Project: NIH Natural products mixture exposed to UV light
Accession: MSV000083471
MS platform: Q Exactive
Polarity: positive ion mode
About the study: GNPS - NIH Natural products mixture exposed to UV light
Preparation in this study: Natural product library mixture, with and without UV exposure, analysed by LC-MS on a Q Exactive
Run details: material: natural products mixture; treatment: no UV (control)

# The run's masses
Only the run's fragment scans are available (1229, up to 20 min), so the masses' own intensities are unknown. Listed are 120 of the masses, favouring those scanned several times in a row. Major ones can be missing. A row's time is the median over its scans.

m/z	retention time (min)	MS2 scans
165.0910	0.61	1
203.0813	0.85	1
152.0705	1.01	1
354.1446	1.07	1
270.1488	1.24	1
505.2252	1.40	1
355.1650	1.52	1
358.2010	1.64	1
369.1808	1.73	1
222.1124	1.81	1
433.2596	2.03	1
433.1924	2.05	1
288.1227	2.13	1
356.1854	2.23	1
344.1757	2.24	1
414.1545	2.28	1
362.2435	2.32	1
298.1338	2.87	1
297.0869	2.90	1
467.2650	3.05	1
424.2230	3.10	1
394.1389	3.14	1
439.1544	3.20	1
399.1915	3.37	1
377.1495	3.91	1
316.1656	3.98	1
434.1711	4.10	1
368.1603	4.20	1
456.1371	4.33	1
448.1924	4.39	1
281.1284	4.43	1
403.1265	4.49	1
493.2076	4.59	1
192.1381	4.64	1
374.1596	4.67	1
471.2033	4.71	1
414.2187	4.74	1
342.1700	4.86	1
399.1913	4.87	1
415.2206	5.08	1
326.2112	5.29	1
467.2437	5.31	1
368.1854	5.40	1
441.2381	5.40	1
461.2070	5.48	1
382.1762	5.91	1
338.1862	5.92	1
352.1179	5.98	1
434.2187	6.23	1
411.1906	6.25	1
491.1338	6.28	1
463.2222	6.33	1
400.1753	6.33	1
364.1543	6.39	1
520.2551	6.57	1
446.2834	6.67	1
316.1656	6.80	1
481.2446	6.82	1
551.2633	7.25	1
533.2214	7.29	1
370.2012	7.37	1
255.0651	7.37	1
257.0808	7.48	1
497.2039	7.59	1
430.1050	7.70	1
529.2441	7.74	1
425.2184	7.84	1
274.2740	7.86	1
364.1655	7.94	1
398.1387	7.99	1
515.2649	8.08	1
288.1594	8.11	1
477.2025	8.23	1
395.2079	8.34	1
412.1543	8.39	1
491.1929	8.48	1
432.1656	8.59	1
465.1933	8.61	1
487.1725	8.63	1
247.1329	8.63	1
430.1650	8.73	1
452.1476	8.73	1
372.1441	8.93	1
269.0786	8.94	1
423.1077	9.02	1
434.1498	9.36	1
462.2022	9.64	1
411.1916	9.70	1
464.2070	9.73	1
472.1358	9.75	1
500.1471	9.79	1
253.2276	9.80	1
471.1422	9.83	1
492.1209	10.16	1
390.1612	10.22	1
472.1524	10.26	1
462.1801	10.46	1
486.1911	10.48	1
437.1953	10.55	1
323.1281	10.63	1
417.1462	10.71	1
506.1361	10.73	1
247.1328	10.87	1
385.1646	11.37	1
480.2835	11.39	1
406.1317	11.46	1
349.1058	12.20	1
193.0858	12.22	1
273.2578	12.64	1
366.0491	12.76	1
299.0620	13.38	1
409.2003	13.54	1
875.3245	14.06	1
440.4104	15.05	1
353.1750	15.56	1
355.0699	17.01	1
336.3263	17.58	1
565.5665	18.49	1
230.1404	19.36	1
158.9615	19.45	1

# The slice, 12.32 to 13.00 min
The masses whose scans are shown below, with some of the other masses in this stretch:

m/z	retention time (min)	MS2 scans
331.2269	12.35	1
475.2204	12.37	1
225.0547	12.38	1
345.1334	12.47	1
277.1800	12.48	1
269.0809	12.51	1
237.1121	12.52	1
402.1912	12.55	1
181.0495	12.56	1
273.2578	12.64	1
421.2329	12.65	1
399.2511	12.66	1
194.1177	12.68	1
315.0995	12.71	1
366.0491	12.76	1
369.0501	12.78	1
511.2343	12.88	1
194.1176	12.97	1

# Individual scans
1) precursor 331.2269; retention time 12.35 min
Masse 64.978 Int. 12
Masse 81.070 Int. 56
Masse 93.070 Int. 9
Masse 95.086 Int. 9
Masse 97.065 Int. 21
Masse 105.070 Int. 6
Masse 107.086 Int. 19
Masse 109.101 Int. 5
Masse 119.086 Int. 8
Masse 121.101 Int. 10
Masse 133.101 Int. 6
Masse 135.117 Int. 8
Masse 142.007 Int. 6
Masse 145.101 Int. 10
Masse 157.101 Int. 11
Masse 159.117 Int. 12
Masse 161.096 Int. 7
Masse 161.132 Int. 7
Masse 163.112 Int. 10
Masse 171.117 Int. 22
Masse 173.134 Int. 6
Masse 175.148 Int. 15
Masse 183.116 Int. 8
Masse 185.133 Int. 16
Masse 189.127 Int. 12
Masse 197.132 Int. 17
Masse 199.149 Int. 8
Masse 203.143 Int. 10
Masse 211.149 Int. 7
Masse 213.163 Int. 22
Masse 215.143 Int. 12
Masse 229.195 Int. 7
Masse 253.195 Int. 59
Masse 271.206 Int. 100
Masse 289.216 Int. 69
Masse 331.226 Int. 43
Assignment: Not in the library, but it fragments like androstanedione (CC12CCC3C(CCC4CC(=O)CCC43C)C1CCC2=O) offset by +42.0106 = +C2H2O. Ion C21H31O3+, neutral C21H30O3. The scaffold is a hypothesis.
Peaks: 81.070 C6H9+; 93.070 C7H9+; 95.086 C7H11+; 97.065 C6H9O+; 105.070 C8H9+; 107.086 C8H11+; 109.101 C8H13+; 119.086 C9H11+; 121.101 C9H13+; 133.101 C10H13+; 135.117 C10H15+; 145.101 C11H13+; 157.101 C12H13+; 159.117 C12H15+; 161.096 C11H13O+; 161.132 C12H17+; 163.112 C11H15O+; 171.117 C13H15+; 175.148 C13H19+; 185.133 C14H17+; 189.127 C13H17O+; 197.132 C15H17+; 203.143 C14H19O+; 211.149 C16H19+; 213.163 C16H21+; 215.143 C15H19O+; 229.195 C17H25+; 253.195 C19H25+ loss of C2H6O3; 271.206 C19H27O+ loss of C2H4O2; 289.216 C19H29O2+ loss of C2H2O; 331.226 precursor

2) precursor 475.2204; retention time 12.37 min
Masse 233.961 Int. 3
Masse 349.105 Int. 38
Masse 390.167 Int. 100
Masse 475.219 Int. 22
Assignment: Best ion formula, uncertain: C26H32N2NaO5+. (p = 0.51).
Peaks: 349.105 C19H18NaO5+; 390.167 C22H25NNaO4+ loss of C4H7NO; 475.219 precursor

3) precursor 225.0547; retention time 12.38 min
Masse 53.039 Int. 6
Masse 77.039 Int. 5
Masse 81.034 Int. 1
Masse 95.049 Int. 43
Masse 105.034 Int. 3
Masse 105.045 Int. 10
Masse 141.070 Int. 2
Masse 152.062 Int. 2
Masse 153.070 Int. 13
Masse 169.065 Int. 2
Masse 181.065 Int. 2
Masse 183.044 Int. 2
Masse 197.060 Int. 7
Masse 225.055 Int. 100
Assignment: Ion formula C14H9O3+; adduct and structure open.

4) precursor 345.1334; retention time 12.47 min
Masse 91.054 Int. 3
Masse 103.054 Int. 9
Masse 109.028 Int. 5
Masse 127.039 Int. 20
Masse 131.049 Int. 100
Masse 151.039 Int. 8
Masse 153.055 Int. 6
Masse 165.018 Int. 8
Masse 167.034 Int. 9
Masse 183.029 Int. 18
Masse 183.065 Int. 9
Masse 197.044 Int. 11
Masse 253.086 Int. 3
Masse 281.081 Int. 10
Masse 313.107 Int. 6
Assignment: Level 3: C19H20O6 | [M+H]+ | COCOc1cc(O)c(C(=O)C=Cc2ccccc2)c(OCOC)c1 or isomer.
Peaks: 103.054 C8H7+; 109.028 C6H5O2+; 131.049 C9H7O+; 151.039 C8H7O3+; 153.055 C8H9O3+; 165.018 C8H5O4+; 167.034 C8H7O4+; 183.029 C8H7O5+; 197.044 C9H9O5+

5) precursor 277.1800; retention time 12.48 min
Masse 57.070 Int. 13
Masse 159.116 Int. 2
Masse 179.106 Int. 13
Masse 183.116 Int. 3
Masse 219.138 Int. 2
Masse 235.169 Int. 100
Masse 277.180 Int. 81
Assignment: Tentatively (2,6-ditert-butyl-4-formylphenyl) acetate, CC(=O)Oc1c(C(C)(C)C)cc(C=O)cc1C(C)(C)C or a related isomer (C17H24O3, [M+H]+). (p = 0.51).
Structure candidates for C17H24O3 [M+H]+, most likely first: 0.38 (2,6-ditert-butyl-4-formylphenyl) acetate, CC(=O)Oc1c(C(C)(C)C)cc(C=O)cc1C(C)(C)C; 0.05 (2,4-ditert-butyl-6-formylphenyl) acetate, CC(=O)Oc1c(C=O)cc(C(C)(C)C)cc1C(C)(C)C; 0.03 (3,6-ditert-butyl-2-formylphenyl) acetate, CC(=O)Oc1c(C(C)(C)C)ccc(C(C)(C)C)c1C=O; 0.03 CC(=O)OC=C1C=C(C(C)(C)C)C(=O)C(C(C)(C)C)=C1; 0.51 none of these
Peaks: 57.070 C4H9+; 179.106 C11H15O2+ loss of C6H10O; 235.169 C15H23O2+ loss of C2H2O; 277.180 precursor

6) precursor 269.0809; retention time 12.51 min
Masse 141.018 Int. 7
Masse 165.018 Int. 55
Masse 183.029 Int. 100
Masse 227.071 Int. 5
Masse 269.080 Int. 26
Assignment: Best ion formula, uncertain: C16H13O4+. Some main peaks are unassigned, so the spectrum may be mixed.

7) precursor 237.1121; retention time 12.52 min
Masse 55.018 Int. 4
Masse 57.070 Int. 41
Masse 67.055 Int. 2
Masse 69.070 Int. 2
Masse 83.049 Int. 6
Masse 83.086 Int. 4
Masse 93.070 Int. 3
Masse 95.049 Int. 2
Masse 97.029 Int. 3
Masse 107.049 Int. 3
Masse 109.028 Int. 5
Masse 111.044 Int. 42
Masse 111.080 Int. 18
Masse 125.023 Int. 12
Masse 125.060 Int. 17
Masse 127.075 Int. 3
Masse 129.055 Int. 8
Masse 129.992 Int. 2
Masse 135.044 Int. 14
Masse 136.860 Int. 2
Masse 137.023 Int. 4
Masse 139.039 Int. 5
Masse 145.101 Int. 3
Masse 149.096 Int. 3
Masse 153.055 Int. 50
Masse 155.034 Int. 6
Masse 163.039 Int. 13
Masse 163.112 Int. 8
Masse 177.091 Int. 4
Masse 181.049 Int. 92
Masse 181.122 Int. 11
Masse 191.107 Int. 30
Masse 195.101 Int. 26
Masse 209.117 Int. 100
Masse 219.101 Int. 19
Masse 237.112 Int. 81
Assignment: Ion formula C13H17O4+; adduct and structure open. (p = 0.99).
Peaks: 57.070 C4H9+; 83.049 C5H7O+; 109.028 C6H5O2+; 111.044 C6H7O2+; 111.080 C7H11O+; 125.023 C6H5O3+; 125.060 C7H9O2+; 129.055 C6H9O3+; 135.044 C8H7O2+; 139.039 C7H7O3+ loss of C6H10O; 153.055 C8H9O3+ loss of C5H8O; 155.034 C7H7O4+ loss of C6H10; 163.039 C9H7O3+ loss of C4H10O; 163.112 C11H15O+ loss of C2H2O3; 181.049 C9H9O4+ loss of C4H8; 181.122 C11H17O2+ loss of C2O2; 191.107 C12H15O2+ loss of CH2O2; 195.101 C11H15O3+ loss of C2H2O; 209.117 C12H17O3+ loss of CO; 219.101 C13H15O3+ loss of H2O; 237.112 precursor

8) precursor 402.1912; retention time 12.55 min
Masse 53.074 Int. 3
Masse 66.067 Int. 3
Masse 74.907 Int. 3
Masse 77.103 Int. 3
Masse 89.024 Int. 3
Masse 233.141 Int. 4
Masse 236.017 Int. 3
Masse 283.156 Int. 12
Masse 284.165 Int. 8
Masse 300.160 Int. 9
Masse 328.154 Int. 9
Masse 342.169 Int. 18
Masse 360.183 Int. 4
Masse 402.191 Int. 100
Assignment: Best ion formula, uncertain: C22H28NO6+. (p = 0.70).
Structure candidates for C22H27NO6 [M+H]+, most likely first: 0.10 CCC(C)C=C(C)C=Cc1cc2c(cn1)C(=O)C(C)(OC(C)=O)C2(O)C(=O)OC; 0.03 CCC(C)C=C(C)C=Cc1cc2c(cn1)C(=O)C(C)(O)C2(OC(C)=O)C(=O)OC (in silico); 0.03 COc1ccc2c3c1OC1C(OC(C)=O)CCC4(OC(C)=O)C(C2)N(C)CCC314; 0.84 none of these
Peaks: 89.024 C3H5O3+; 233.141 C14H19NO2+•; 283.156 C18H21NO2+•; 284.165 C18H22NO2+; 300.160 C18H22NO3+; 328.154 C19H22NO4+ loss of C3H6O2; 342.169 C20H24NO4+ loss of C2H4O2; 402.191 precursor

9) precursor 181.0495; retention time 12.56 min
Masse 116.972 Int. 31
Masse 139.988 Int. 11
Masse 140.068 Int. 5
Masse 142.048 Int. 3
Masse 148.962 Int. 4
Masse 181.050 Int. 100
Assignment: Best ion formula, uncertain: C9H9O4+.

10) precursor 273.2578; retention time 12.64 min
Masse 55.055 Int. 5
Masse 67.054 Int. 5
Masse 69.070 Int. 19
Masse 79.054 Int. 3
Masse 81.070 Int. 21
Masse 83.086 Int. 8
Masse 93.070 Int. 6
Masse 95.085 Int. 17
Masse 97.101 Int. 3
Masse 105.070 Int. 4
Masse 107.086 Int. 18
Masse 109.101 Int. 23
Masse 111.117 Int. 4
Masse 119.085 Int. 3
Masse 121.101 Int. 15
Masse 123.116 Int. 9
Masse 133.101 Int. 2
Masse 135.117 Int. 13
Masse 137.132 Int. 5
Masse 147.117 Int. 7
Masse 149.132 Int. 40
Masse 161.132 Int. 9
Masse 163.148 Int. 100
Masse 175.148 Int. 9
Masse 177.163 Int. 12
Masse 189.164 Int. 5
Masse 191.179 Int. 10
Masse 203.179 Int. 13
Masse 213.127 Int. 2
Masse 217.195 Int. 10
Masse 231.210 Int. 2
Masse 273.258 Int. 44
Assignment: Ion formula C20H33+; adduct and structure open. (p = 1.00).
Peaks: 55.055 C4H7+; 67.054 C5H7+; 69.070 C5H9+; 81.070 C6H9+; 83.086 C6H11+; 93.070 C7H9+; 95.085 C7H11+; 105.070 C8H9+; 107.086 C8H11+; 109.101 C8H13+; 121.101 C9H13+; 123.116 C9H15+; 135.117 C10H15+; 137.132 C10H17+; 147.117 C11H15+; 149.132 C11H17+; 161.132 C12H17+; 163.148 C12H19+; 175.148 C13H19+ loss of C7H14; 177.163 C13H21+ loss of C7H12; 189.164 C14H21+ loss of C6H12; 191.179 C14H23+ loss of C6H10; 203.179 C15H23+ loss of C5H10; 217.195 C16H25+ loss of C4H8; 273.258 precursor

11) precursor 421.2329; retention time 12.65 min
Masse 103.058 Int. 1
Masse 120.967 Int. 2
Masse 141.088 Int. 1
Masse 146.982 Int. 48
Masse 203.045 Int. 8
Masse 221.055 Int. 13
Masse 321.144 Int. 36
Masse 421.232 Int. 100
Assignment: C18H39NaO7P+; most likely C18H39O7P as [M+Na]+. No structure assigned. (p = 1.00). Likely class: Organic phosphoric acids and derivatives.
Structure candidates for C18H39O7P [M+Na]+, most likely first: 0.17 Tri(butoxyethyl)phosphate, CCCCOCCOP(=O)(OCCOCCCC)OCCOCCCC; 0.83 none of these
Peaks: 146.982 C2H5NaO4P+; 203.045 C6H13NaO4P+; 221.055 C6H15NaO5P+; 321.144 C12H27NaO6P+; 421.232 precursor

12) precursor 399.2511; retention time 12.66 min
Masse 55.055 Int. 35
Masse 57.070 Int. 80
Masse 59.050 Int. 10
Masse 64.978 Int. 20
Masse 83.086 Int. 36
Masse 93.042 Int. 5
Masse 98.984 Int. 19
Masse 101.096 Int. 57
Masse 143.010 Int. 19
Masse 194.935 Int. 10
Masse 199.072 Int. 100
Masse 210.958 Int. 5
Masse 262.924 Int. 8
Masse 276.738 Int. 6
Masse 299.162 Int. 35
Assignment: Appears at about the same time as scan 11, and together they fit one molecule, C18H39O7P, as [M+Na]+ there and [M+H]+ here. Best structure, with high confidence: Tri(butoxyethyl)phosphate, CCCCOCCOP(=O)(OCCOCCCC)OCCOCCCC (C18H39O7P, [M+H]+). (p = 0.96). Likely class: Organic phosphoric acids and derivatives.
Structure candidates for C18H39O7P [M+H]+, most likely first: 0.96 Tri(butoxyethyl)phosphate, CCCCOCCOP(=O)(OCCOCCCC)OCCOCCCC; 0.04 none of these
Peaks: 55.055 C4H7+; 57.070 C4H9+; 59.050 C3H7O+; 83.086 C6H11+; 98.984 H4O4P+; 101.096 C6H13O+; 143.010 C2H8O5P+; 199.072 C6H16O5P+; 299.162 C12H28O6P+

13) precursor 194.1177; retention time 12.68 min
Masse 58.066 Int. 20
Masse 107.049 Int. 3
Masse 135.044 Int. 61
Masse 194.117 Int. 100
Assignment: Tentatively (4-carboxyphenyl)methyl-trimethylazanium, C[N+](C)(C)Cc1ccc(C(=O)O)cc1 or a related isomer (C11H16NO2, [M]+). (p = 0.52).
Structure candidates for C11H16NO2 [M]+, most likely first: 0.35 (4-carboxyphenyl)methyl-trimethylazanium, C[N+](C)(C)Cc1ccc(C(=O)O)cc1; 0.06 (3-carboxyphenyl)methyl-trimethylazanium, C[N+](C)(C)Cc1cccc(C(=O)O)c1; 0.59 none of these
Peaks: 58.066 C3H8N+; 107.049 C7H7O+ loss of C4H9NO; 135.044 C8H7O2+ loss of C3H9N; 194.117 precursor

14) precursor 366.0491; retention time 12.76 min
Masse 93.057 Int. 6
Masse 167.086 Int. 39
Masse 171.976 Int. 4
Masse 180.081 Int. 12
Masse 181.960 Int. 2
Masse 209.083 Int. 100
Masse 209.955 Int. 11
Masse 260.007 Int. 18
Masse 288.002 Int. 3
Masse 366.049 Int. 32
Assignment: Formula C20H16BrNO, ion [M+H]+. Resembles N-(4-bromophenyl)-2,2-diphenylacetamide (O=C(Nc1ccc(Br)cc1)C(c1ccccc1)c1ccccc1) but not peak for peak; possibly an isomer. Class: Benzene and substituted derivatives.
Peaks: 167.086 C13H11+; 180.081 C13H10N+; 181.960 C7H5BrN+; 209.083 C14H11NO+•; 209.955 C8H5BrNO+; 260.007 C13H11BrN+; 366.049 precursor

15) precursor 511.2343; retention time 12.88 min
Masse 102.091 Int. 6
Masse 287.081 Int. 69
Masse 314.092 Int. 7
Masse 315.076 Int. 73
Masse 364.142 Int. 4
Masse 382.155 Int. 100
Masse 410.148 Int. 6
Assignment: Low-mass fragments fit 102.091 C5H12NO+. Ranked ion formulas (unconfirmed): C30H31N4O4+, score 0.19. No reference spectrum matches.

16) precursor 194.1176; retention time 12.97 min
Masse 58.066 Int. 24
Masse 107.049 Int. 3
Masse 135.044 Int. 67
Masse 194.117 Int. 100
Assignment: Tentatively (4-carboxyphenyl)methyl-trimethylazanium, C[N+](C)(C)Cc1ccc(C(=O)O)cc1 or a related isomer (C11H16NO2, [M]+). (p = 0.52).
Structure candidates for C11H16NO2 [M]+, most likely first: 0.35 (4-carboxyphenyl)methyl-trimethylazanium, C[N+](C)(C)Cc1ccc(C(=O)O)cc1; 0.06 (3-carboxyphenyl)methyl-trimethylazanium, C[N+](C)(C)Cc1cccc(C(=O)O)c1; 0.59 none of these
Peaks: 58.066 C3H8N+; 107.049 C7H7O+ loss of C4H9NO; 135.044 C8H7O2+ loss of C3H9N; 194.117 precursor

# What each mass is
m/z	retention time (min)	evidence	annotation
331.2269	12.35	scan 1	C21H31O3+
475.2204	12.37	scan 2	tentatively C26H32N2NaO5+
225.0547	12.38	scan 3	probably C14H9O3+
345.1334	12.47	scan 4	tentatively COCOc1cc(O)c(C(=O)C=Cc2ccccc2)c(OCOC)c1 or an isomer, C19H20O6 [M+H]+
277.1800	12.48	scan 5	tentatively (2,6-ditert-butyl-4-formylphenyl) acetate or an isomer, C17H24O3 [M+H]+, usually a lab contaminant
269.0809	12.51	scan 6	tentatively C16H13O4+ (the spectrum may be mixed)
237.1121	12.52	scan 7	C13H17O4+
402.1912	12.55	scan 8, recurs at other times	tentatively C22H28NO6+ (perhaps background, or a peak's tail)
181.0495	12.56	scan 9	tentatively C9H9O4+
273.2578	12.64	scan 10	C20H33+
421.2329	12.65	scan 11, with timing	probably [M+Na]+ of the molecule that gives 399.2511 (Tri(butoxyethyl)phosphate), usually a lab contaminant
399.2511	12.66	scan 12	Tri(butoxyethyl)phosphate, C18H39O7P [M+H]+, usually a lab contaminant
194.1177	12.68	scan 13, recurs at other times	tentatively (4-carboxyphenyl)methyl-trimethylazanium or an isomer, C11H16NO2 [M]+, usually a lab contaminant (perhaps background, or a peak's tail)
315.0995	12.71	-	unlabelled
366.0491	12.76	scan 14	tentatively N-(4-bromophenyl)-2,2-diphenylacetamide or an isomer, C20H16BrNO [M+H]+
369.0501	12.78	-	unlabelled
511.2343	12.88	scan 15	unlabelled
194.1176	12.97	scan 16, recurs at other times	tentatively (4-carboxyphenyl)methyl-trimethylazanium or an isomer, C11H16NO2 [M]+, usually a lab contaminant (perhaps background, or a peak's tail)

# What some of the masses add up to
- At 12.66 min, 2 masses probably come from one molecule, Tri(butoxyethyl)phosphate (C18H39O7P), usually a lab contaminant: 399.2511 [M+H]+ and 421.2329 [M+Na]+.